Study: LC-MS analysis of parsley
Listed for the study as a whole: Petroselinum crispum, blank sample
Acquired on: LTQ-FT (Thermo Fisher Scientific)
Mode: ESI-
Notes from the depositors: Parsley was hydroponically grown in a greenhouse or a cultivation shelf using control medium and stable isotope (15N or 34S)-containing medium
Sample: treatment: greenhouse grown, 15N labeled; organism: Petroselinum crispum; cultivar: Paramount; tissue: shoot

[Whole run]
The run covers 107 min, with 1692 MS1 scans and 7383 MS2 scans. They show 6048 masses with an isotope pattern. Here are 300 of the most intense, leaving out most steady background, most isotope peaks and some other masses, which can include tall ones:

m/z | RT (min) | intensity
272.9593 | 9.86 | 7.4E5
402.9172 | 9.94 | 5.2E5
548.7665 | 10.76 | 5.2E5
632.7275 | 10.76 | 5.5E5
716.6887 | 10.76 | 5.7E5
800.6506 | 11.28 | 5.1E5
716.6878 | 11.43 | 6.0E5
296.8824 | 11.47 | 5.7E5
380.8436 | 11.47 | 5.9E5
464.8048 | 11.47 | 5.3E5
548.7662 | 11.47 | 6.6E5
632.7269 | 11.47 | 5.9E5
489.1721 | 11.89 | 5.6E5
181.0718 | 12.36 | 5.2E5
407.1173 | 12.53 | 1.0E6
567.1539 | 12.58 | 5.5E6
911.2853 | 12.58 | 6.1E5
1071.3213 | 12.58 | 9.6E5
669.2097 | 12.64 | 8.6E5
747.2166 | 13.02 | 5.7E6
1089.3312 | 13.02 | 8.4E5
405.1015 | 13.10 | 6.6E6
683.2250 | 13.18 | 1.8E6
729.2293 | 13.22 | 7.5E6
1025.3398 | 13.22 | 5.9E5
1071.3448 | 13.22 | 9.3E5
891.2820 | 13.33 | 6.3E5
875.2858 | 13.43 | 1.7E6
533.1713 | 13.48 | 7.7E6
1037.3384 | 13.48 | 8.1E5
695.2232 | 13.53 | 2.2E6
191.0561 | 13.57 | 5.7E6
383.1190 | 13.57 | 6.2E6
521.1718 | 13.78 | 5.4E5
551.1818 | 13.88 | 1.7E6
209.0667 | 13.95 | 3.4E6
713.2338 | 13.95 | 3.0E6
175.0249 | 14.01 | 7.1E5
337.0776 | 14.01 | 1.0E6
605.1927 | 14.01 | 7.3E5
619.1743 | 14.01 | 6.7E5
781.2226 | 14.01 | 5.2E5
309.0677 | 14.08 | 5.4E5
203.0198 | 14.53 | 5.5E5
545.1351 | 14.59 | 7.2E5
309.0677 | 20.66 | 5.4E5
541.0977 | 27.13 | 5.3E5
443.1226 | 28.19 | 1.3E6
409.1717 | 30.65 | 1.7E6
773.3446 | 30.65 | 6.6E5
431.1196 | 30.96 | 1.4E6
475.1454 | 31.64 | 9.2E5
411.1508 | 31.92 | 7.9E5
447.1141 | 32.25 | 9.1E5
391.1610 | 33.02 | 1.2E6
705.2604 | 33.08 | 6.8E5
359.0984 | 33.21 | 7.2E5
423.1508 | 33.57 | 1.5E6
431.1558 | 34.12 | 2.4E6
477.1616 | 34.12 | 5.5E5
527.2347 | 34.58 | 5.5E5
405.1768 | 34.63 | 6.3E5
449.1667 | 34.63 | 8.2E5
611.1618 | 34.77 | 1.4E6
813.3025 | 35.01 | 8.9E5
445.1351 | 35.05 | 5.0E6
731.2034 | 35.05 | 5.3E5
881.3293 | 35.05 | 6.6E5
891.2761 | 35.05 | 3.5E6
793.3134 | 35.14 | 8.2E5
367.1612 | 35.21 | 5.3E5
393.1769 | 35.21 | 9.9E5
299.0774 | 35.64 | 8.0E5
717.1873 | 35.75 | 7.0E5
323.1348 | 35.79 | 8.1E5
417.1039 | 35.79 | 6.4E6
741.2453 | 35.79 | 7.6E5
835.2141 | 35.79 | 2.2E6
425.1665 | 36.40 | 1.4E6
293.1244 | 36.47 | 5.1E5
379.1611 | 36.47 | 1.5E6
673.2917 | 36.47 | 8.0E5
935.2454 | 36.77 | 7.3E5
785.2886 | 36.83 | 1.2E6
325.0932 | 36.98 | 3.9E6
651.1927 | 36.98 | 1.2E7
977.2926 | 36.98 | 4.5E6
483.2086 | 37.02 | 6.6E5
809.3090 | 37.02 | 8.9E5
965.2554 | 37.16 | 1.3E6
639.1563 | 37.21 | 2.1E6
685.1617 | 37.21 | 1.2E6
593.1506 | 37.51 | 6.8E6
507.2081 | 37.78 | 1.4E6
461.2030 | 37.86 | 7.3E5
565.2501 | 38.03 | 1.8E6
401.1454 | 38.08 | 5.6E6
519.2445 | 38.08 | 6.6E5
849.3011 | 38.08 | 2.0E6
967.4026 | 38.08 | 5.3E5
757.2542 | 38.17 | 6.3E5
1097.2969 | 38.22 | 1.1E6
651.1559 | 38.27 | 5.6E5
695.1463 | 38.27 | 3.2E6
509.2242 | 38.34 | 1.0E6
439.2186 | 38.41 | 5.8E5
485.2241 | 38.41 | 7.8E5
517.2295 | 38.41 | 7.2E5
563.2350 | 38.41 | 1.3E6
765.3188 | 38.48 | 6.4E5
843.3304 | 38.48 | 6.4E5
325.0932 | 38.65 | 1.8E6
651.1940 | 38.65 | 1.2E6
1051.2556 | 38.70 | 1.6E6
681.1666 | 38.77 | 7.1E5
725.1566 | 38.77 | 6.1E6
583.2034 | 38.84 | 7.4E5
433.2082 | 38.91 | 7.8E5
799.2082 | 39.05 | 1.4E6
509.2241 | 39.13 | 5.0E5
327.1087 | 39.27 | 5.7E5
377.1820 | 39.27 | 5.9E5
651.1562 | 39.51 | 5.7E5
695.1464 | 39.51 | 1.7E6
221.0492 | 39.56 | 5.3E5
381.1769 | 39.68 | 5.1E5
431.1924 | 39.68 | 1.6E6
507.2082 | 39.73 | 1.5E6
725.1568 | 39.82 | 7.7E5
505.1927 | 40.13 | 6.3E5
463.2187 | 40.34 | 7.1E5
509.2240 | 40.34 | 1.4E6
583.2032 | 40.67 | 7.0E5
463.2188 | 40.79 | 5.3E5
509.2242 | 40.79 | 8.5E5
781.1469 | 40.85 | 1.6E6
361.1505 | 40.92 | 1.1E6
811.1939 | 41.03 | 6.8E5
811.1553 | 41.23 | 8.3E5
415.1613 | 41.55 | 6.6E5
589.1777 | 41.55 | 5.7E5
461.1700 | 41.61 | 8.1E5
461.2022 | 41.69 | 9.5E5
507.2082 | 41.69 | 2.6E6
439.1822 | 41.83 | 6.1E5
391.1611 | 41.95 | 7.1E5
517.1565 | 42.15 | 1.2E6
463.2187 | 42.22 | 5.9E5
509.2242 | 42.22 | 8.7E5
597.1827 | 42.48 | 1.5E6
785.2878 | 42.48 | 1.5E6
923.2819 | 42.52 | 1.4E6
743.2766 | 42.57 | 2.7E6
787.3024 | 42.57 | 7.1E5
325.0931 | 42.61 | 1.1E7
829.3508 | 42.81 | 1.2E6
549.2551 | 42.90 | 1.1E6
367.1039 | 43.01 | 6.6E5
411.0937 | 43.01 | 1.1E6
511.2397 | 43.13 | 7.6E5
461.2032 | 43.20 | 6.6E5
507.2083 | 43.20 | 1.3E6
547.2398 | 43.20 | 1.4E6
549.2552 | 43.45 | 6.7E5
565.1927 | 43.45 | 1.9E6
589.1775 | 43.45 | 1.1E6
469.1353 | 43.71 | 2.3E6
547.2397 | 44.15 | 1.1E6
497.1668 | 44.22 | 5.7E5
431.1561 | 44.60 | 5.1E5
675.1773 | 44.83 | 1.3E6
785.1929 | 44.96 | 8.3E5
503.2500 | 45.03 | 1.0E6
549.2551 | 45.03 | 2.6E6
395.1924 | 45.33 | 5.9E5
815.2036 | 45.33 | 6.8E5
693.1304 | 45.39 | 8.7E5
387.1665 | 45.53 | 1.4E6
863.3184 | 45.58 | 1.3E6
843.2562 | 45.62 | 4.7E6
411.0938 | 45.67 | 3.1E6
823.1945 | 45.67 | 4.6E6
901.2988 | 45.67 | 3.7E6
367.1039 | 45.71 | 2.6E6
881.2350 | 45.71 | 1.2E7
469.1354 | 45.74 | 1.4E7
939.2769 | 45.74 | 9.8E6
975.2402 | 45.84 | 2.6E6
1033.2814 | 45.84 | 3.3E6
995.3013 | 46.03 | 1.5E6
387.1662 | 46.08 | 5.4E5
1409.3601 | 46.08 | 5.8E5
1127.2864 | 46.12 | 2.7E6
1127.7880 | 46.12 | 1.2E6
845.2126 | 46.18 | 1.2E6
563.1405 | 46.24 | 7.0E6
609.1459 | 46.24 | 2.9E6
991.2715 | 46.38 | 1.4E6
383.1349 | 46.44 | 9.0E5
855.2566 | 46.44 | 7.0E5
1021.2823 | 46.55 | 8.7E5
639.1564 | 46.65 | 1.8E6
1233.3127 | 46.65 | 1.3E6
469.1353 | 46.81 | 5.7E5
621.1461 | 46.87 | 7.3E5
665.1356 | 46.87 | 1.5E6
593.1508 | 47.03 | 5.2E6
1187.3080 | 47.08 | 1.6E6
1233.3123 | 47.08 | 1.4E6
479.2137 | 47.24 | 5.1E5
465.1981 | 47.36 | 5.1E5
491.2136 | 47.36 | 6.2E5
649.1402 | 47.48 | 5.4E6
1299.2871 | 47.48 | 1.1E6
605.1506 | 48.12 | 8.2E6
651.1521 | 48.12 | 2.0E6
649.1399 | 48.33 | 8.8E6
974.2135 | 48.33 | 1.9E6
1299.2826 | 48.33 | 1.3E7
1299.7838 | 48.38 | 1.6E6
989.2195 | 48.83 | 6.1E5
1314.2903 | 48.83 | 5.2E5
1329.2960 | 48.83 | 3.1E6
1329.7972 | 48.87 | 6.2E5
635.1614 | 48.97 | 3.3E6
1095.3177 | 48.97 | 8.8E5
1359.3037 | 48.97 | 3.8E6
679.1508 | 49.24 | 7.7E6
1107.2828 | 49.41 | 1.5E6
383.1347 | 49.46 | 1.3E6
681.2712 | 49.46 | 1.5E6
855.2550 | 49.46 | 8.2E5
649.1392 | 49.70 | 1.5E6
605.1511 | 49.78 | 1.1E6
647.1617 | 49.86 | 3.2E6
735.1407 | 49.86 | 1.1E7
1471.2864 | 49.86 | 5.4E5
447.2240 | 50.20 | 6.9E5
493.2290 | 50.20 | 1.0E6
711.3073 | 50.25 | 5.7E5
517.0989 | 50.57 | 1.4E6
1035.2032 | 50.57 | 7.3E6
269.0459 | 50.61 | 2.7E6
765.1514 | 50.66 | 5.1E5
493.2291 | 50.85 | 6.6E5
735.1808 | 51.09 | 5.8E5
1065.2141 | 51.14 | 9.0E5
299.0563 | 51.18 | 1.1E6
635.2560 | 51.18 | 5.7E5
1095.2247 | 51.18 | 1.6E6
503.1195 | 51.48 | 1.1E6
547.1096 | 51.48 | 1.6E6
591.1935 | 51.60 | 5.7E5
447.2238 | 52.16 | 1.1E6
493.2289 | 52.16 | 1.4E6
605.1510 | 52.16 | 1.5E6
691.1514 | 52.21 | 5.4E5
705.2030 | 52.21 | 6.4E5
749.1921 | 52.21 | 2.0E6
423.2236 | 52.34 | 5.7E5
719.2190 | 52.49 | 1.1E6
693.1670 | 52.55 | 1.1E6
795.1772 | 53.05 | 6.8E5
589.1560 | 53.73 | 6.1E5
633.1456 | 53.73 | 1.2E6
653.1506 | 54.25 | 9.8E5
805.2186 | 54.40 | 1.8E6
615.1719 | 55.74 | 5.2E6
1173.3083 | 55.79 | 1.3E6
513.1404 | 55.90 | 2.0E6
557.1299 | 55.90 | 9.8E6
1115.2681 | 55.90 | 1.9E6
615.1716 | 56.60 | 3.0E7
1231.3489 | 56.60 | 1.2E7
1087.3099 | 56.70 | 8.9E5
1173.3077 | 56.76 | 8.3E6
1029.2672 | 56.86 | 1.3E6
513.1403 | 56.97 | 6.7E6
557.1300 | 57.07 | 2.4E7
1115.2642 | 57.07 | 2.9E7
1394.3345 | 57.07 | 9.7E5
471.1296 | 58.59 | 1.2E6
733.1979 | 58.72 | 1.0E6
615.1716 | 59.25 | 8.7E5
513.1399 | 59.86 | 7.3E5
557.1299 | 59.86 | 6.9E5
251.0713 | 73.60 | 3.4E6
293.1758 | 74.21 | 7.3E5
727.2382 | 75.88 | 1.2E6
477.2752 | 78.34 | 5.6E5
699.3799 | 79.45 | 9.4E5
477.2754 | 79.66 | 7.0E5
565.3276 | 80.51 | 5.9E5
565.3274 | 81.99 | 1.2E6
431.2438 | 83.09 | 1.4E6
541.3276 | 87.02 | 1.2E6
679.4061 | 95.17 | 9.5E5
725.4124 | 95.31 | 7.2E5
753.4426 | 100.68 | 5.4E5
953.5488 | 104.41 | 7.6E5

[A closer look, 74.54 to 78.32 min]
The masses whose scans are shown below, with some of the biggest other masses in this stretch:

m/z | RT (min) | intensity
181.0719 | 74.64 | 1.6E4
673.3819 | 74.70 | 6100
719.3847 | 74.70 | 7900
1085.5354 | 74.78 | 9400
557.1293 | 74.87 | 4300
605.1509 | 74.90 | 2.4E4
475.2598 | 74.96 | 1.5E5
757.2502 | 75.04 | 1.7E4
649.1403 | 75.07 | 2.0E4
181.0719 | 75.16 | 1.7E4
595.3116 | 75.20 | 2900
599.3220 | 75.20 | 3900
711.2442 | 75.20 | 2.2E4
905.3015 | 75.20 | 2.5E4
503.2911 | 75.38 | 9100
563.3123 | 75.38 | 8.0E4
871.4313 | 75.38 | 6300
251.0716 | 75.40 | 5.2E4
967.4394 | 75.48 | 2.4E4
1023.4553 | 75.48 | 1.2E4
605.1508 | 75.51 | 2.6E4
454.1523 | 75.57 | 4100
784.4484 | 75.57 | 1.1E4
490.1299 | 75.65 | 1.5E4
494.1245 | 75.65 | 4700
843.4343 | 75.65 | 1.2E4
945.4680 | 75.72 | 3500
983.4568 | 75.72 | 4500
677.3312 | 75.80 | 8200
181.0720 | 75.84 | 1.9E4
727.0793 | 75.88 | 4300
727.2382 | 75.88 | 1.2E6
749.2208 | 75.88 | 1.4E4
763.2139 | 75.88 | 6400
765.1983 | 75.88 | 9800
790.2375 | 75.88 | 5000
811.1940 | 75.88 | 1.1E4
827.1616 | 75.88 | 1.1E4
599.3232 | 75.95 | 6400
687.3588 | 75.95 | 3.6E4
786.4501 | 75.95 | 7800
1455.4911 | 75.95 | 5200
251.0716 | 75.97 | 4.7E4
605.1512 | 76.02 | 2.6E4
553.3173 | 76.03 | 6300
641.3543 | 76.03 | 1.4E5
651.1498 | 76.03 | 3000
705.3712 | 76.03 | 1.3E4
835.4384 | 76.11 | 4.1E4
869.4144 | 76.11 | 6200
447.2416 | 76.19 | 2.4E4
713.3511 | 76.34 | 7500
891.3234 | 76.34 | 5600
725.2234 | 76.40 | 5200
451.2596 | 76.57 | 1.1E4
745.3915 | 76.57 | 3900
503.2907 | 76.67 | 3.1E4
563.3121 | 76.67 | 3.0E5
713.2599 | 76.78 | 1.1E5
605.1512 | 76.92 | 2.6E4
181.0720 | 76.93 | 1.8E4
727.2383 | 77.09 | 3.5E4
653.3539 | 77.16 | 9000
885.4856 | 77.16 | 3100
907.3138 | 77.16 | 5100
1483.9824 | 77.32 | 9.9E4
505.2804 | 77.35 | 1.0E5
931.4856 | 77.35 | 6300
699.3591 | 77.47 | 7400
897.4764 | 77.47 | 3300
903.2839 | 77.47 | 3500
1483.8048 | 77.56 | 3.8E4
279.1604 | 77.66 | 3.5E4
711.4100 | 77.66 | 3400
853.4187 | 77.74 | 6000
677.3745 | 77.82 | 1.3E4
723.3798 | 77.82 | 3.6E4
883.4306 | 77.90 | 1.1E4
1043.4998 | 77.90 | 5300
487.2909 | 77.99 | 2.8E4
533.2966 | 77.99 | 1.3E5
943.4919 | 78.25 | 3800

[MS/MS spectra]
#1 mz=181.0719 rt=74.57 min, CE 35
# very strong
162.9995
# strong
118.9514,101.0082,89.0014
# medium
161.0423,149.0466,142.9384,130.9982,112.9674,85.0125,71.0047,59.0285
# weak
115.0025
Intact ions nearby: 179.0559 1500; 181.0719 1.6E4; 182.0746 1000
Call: Best ion formula, uncertain: C6H13O6-. Much of the strong signal is not assigned to this ion.

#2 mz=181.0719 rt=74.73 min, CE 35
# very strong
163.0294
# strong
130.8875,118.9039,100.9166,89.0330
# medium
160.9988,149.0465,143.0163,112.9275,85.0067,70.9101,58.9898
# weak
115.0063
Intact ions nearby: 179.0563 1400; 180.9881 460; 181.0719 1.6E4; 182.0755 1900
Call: Best ion formula, uncertain: C6H13O6-. This scan alone may not settle the call. Much of the strong signal is not assigned to this ion.

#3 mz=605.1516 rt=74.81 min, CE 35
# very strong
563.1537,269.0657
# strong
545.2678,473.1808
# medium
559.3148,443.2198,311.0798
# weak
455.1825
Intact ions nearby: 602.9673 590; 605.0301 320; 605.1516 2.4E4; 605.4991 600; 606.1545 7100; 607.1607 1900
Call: Composition C28H29O15-; not identified further.
Peak assignments:
  269.0657 = C12H13O7-
  473.1808 = C25H29O9-

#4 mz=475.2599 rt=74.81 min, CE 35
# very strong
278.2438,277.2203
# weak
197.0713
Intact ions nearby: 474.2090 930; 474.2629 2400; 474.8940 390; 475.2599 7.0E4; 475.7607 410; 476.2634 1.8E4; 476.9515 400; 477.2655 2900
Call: Formula candidates: C21H39N4O6S- 0.11.

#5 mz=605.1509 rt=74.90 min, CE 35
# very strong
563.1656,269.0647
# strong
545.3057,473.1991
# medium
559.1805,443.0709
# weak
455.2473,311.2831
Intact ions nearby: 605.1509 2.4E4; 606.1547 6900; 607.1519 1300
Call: Best ion formula, uncertain: C28H29O15-. This scan alone may not settle the call. Much of the strong signal is not assigned to this ion.

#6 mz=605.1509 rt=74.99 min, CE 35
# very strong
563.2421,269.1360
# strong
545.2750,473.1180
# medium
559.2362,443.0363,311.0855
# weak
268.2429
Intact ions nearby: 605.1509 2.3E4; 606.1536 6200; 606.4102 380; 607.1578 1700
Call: Best ion formula, uncertain: C28H29O15-. This scan alone may not settle the call. Much of the strong signal is not assigned to this ion.

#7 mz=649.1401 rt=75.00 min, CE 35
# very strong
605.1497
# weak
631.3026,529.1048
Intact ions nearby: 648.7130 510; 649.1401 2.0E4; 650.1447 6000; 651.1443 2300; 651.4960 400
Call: Best ion formula, uncertain: C29H29O17-. This scan alone may not settle the call.
Peak assignments:
  605.1497 = C28H29O15- (CO2 lost)

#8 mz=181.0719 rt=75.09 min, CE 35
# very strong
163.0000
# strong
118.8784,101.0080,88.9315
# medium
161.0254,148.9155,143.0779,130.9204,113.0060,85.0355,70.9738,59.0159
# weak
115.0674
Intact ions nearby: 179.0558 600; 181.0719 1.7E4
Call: Best ion formula, uncertain: C6H13O6-. This scan alone may not settle the call. Much of the strong signal is not assigned to this ion.

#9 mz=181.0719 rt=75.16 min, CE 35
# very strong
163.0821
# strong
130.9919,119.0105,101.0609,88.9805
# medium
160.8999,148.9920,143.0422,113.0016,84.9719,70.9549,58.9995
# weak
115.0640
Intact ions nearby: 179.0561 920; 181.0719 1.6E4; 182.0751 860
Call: Best ion formula, uncertain: C6H13O6-. Much of the strong signal is not assigned to this ion.

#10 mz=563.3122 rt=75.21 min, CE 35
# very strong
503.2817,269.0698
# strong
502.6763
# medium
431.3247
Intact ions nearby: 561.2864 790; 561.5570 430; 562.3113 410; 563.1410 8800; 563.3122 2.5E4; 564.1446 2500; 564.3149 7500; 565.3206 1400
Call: Formula candidates: C25H47N4O8S- 0.44.

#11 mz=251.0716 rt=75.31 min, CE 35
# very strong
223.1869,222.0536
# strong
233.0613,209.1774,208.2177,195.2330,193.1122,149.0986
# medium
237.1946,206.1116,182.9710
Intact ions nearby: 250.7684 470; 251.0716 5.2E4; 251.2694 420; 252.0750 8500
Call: Best ion formula, uncertain: C16H11O3-. This scan alone may not settle the call.

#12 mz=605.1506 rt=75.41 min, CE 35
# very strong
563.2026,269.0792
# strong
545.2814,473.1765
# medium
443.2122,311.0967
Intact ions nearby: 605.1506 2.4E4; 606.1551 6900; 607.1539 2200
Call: Best ion formula, uncertain: C28H29O15-. This scan alone may not settle the call. Much of the strong signal is not assigned to this ion.

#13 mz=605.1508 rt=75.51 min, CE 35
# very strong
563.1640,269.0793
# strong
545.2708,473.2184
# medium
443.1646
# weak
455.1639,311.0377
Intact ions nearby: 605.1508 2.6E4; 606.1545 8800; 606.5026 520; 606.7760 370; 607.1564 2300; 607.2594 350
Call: Best ion formula, uncertain: C28H29O15-. This scan alone may not settle the call. Much of the strong signal is not assigned to this ion.

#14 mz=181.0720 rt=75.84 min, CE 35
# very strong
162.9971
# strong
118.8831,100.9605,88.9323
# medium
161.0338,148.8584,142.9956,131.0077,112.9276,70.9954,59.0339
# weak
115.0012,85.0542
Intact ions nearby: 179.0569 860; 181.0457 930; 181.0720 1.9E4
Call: Best ion formula, uncertain: C6H13O6-. This scan alone may not settle the call. Much of the strong signal is not assigned to this ion.

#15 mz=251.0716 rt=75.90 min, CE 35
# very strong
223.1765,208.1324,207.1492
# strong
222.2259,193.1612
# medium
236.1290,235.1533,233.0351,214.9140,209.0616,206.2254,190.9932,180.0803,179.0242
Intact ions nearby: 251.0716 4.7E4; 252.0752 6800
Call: Best ion formula, uncertain: C16H11O3-. This scan alone may not settle the call.

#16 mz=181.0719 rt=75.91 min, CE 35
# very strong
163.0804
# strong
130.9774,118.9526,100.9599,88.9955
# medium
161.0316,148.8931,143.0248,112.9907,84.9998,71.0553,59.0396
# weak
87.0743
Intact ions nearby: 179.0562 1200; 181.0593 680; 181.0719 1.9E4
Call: Best ion formula, uncertain: C6H13O6-. This scan alone may not settle the call. Much of the strong signal is not assigned to this ion.

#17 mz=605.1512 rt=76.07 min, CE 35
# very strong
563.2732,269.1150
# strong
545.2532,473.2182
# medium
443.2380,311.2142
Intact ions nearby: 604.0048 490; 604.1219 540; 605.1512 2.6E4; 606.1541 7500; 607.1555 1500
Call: Composition C28H29O15-; not identified further. This scan alone may not settle the call. Much of the strong signal is not assigned to this ion.

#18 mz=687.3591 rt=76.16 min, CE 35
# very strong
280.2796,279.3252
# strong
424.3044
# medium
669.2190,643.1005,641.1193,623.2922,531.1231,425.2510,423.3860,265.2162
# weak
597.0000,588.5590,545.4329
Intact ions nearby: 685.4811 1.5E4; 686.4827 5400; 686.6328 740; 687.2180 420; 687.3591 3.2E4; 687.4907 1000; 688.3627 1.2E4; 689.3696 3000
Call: Best ion formula, uncertain: C34H55O14-. Much of the strong signal is not assigned to this ion.

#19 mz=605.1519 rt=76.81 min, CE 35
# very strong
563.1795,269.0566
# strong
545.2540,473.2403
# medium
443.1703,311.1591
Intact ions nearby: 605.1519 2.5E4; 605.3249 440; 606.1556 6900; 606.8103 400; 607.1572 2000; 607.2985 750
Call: Best ion formula, uncertain: C28H29O15-. This scan alone may not settle the call. Much of the strong signal is not assigned to this ion.

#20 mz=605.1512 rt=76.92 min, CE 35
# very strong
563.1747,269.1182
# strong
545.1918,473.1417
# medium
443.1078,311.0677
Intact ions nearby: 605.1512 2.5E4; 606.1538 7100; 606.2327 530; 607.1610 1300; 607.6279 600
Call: Best ion formula, uncertain: C28H29O15-. This scan alone may not settle the call.

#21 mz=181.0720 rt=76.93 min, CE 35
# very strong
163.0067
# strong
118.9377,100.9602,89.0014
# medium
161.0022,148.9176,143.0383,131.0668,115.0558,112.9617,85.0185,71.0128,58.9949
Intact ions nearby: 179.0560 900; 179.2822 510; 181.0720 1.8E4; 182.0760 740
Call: Best ion formula, uncertain: C6H13O6-. This scan alone may not settle the call. Much of the strong signal is not assigned to this ion.

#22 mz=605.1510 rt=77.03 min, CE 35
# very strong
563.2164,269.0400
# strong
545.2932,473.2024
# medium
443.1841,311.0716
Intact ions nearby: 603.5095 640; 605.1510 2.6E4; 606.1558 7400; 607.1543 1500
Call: Best ion formula, uncertain: C28H29O15-. This scan alone may not settle the call. Much of the strong signal is not assigned to this ion.

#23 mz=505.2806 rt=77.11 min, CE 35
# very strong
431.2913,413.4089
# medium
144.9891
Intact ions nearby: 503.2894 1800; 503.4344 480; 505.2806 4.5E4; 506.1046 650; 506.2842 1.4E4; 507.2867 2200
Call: Best ion formula, uncertain: C28H41O8-. This scan alone may not settle the call. Much of the strong signal is not assigned to this ion.

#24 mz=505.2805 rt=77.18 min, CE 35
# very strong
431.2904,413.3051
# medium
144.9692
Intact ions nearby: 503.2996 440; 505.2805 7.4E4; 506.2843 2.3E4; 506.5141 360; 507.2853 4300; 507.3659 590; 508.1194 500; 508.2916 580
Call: Best ion formula, uncertain: C28H41O8-. This scan alone may not settle the call. Much of the strong signal is not assigned to this ion.

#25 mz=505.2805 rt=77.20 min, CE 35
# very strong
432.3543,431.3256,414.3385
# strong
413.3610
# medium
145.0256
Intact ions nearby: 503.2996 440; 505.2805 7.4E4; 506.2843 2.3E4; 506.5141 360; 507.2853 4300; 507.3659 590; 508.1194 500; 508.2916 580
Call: Best ion formula, uncertain: C28H41O8-. This scan alone may not settle the call. Much of the strong signal is not assigned to this ion.

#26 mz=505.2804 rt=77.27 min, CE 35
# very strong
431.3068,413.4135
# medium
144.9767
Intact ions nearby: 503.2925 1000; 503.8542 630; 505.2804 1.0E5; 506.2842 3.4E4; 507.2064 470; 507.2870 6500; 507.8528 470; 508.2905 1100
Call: Best ion formula, uncertain: C28H41O8-. Much of the strong signal is not assigned to this ion.

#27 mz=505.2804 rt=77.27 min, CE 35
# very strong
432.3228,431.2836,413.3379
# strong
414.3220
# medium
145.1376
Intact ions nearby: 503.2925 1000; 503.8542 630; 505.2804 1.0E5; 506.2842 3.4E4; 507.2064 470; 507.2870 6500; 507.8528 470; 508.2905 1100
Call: Best ion formula, uncertain: C28H41O8-. Much of the strong signal is not assigned to this ion.

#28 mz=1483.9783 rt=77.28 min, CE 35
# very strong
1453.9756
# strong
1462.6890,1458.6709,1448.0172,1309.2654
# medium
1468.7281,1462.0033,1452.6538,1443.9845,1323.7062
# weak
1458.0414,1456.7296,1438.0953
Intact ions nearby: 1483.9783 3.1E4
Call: Best ion formula, uncertain: C81H145O19P2-. This scan alone may not settle the call.

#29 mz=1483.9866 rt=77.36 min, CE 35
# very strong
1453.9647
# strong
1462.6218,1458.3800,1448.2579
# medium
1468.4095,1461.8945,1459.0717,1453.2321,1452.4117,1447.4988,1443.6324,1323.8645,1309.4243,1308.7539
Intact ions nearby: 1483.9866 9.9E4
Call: Best ion formula, uncertain: C81H145O19P2-. Much of the strong signal is not assigned to this ion.

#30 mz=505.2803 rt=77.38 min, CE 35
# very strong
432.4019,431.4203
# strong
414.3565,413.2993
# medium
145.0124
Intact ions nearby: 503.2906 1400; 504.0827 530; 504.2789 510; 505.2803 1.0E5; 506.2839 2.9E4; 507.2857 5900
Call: Best ion formula, uncertain: C28H41O8-. This scan alone may not settle the call. Much of the strong signal is not assigned to this ion.

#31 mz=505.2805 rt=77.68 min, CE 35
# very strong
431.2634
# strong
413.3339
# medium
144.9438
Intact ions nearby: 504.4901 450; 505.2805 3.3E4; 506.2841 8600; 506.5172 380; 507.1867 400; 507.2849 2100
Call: Best ion formula, uncertain: C28H41O8-. This scan alone may not settle the call.

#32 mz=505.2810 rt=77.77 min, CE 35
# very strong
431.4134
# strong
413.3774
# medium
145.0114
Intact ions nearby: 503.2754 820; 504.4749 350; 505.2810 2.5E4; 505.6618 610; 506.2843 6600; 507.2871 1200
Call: Best ion formula, uncertain: C28H41O8-. This scan alone may not settle the call. Much of the strong signal is not assigned to this ion.

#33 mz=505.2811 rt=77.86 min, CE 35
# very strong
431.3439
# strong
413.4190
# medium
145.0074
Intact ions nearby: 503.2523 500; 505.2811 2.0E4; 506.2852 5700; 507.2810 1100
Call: Best ion formula, uncertain: C28H41O8-. This scan alone may not settle the call. Much of the strong signal is not assigned to this ion.

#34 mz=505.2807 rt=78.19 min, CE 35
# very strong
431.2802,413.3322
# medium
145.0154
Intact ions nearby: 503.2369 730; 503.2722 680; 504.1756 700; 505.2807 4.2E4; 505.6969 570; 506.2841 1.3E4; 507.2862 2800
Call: Best ion formula, uncertain: C28H41O8-. This scan alone may not settle the call.
Peak assignments:
  431.2802 = C26H39O5- (C2H2O3 lost)

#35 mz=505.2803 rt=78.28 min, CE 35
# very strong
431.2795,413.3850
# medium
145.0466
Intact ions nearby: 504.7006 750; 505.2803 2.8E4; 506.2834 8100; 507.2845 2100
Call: Best ion formula, uncertain: C28H41O8-. This scan alone may not settle the call.
Peak assignments:
  431.2795 = C26H39O5- (C2H2O3 lost)

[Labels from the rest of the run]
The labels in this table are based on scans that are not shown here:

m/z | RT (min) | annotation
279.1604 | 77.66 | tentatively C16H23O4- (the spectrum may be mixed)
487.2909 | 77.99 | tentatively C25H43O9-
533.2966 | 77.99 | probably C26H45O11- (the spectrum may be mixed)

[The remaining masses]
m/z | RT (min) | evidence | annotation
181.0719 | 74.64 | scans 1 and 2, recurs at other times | tentatively C6H13O6- (the spectrum may be mixed) (perhaps background, or a peak's tail)
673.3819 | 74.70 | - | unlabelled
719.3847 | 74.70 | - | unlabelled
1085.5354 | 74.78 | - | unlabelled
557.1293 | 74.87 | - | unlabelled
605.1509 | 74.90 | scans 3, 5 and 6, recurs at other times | C28H29O15- (perhaps background, or a peak's tail)
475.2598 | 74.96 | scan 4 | unlabelled
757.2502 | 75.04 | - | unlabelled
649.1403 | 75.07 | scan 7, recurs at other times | tentatively C29H29O17- (perhaps background, or a peak's tail)
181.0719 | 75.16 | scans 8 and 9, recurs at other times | tentatively C6H13O6- (the spectrum may be mixed) (perhaps background, or a peak's tail)
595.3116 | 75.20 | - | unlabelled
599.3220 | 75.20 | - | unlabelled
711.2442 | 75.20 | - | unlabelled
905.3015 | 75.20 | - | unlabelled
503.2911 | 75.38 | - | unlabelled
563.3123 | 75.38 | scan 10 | unlabelled
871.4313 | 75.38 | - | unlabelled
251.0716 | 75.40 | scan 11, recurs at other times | tentatively C16H11O3- (perhaps background, or a peak's tail)
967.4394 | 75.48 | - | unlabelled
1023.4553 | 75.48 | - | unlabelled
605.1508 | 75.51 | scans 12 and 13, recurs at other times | tentatively C28H29O15- (the spectrum may be mixed) (perhaps background, or a peak's tail)
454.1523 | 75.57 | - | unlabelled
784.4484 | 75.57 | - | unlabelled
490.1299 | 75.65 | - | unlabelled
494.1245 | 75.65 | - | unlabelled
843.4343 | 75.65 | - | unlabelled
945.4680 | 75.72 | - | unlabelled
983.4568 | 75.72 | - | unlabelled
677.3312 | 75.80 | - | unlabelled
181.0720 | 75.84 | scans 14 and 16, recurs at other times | tentatively C6H13O6- (the spectrum may be mixed) (perhaps background, or a peak's tail)
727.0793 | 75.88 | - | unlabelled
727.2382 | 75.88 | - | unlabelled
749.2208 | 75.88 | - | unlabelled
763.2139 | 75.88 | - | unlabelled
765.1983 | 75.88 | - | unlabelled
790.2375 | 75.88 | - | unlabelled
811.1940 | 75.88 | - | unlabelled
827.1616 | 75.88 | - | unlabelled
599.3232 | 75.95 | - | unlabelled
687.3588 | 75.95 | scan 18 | tentatively C34H55O14- (the spectrum may be mixed)
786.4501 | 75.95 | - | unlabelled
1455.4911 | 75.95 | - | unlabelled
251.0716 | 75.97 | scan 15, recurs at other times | tentatively C16H11O3- (perhaps background, or a peak's tail)
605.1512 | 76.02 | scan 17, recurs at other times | probably C28H29O15- (the spectrum may be mixed) (perhaps background, or a peak's tail)
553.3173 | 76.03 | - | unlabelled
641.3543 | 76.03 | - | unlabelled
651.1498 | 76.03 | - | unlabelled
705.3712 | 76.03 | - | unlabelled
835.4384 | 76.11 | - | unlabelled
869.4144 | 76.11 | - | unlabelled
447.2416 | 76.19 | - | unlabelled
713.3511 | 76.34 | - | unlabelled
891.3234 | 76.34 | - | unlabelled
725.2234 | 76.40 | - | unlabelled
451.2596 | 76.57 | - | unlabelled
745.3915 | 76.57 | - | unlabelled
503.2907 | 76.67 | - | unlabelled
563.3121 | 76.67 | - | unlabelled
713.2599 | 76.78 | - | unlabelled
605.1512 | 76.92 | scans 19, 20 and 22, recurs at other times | tentatively C28H29O15- (the spectrum may be mixed) (perhaps background, or a peak's tail)
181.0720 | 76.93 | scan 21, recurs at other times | tentatively C6H13O6- (the spectrum may be mixed) (perhaps background, or a peak's tail)
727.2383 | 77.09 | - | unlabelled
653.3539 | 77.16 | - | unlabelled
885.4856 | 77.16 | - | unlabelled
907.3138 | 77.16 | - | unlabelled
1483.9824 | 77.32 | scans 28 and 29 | tentatively C81H145O19P2-
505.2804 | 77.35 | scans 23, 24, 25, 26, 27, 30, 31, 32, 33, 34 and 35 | tentatively C28H41O8- (the spectrum may be mixed)
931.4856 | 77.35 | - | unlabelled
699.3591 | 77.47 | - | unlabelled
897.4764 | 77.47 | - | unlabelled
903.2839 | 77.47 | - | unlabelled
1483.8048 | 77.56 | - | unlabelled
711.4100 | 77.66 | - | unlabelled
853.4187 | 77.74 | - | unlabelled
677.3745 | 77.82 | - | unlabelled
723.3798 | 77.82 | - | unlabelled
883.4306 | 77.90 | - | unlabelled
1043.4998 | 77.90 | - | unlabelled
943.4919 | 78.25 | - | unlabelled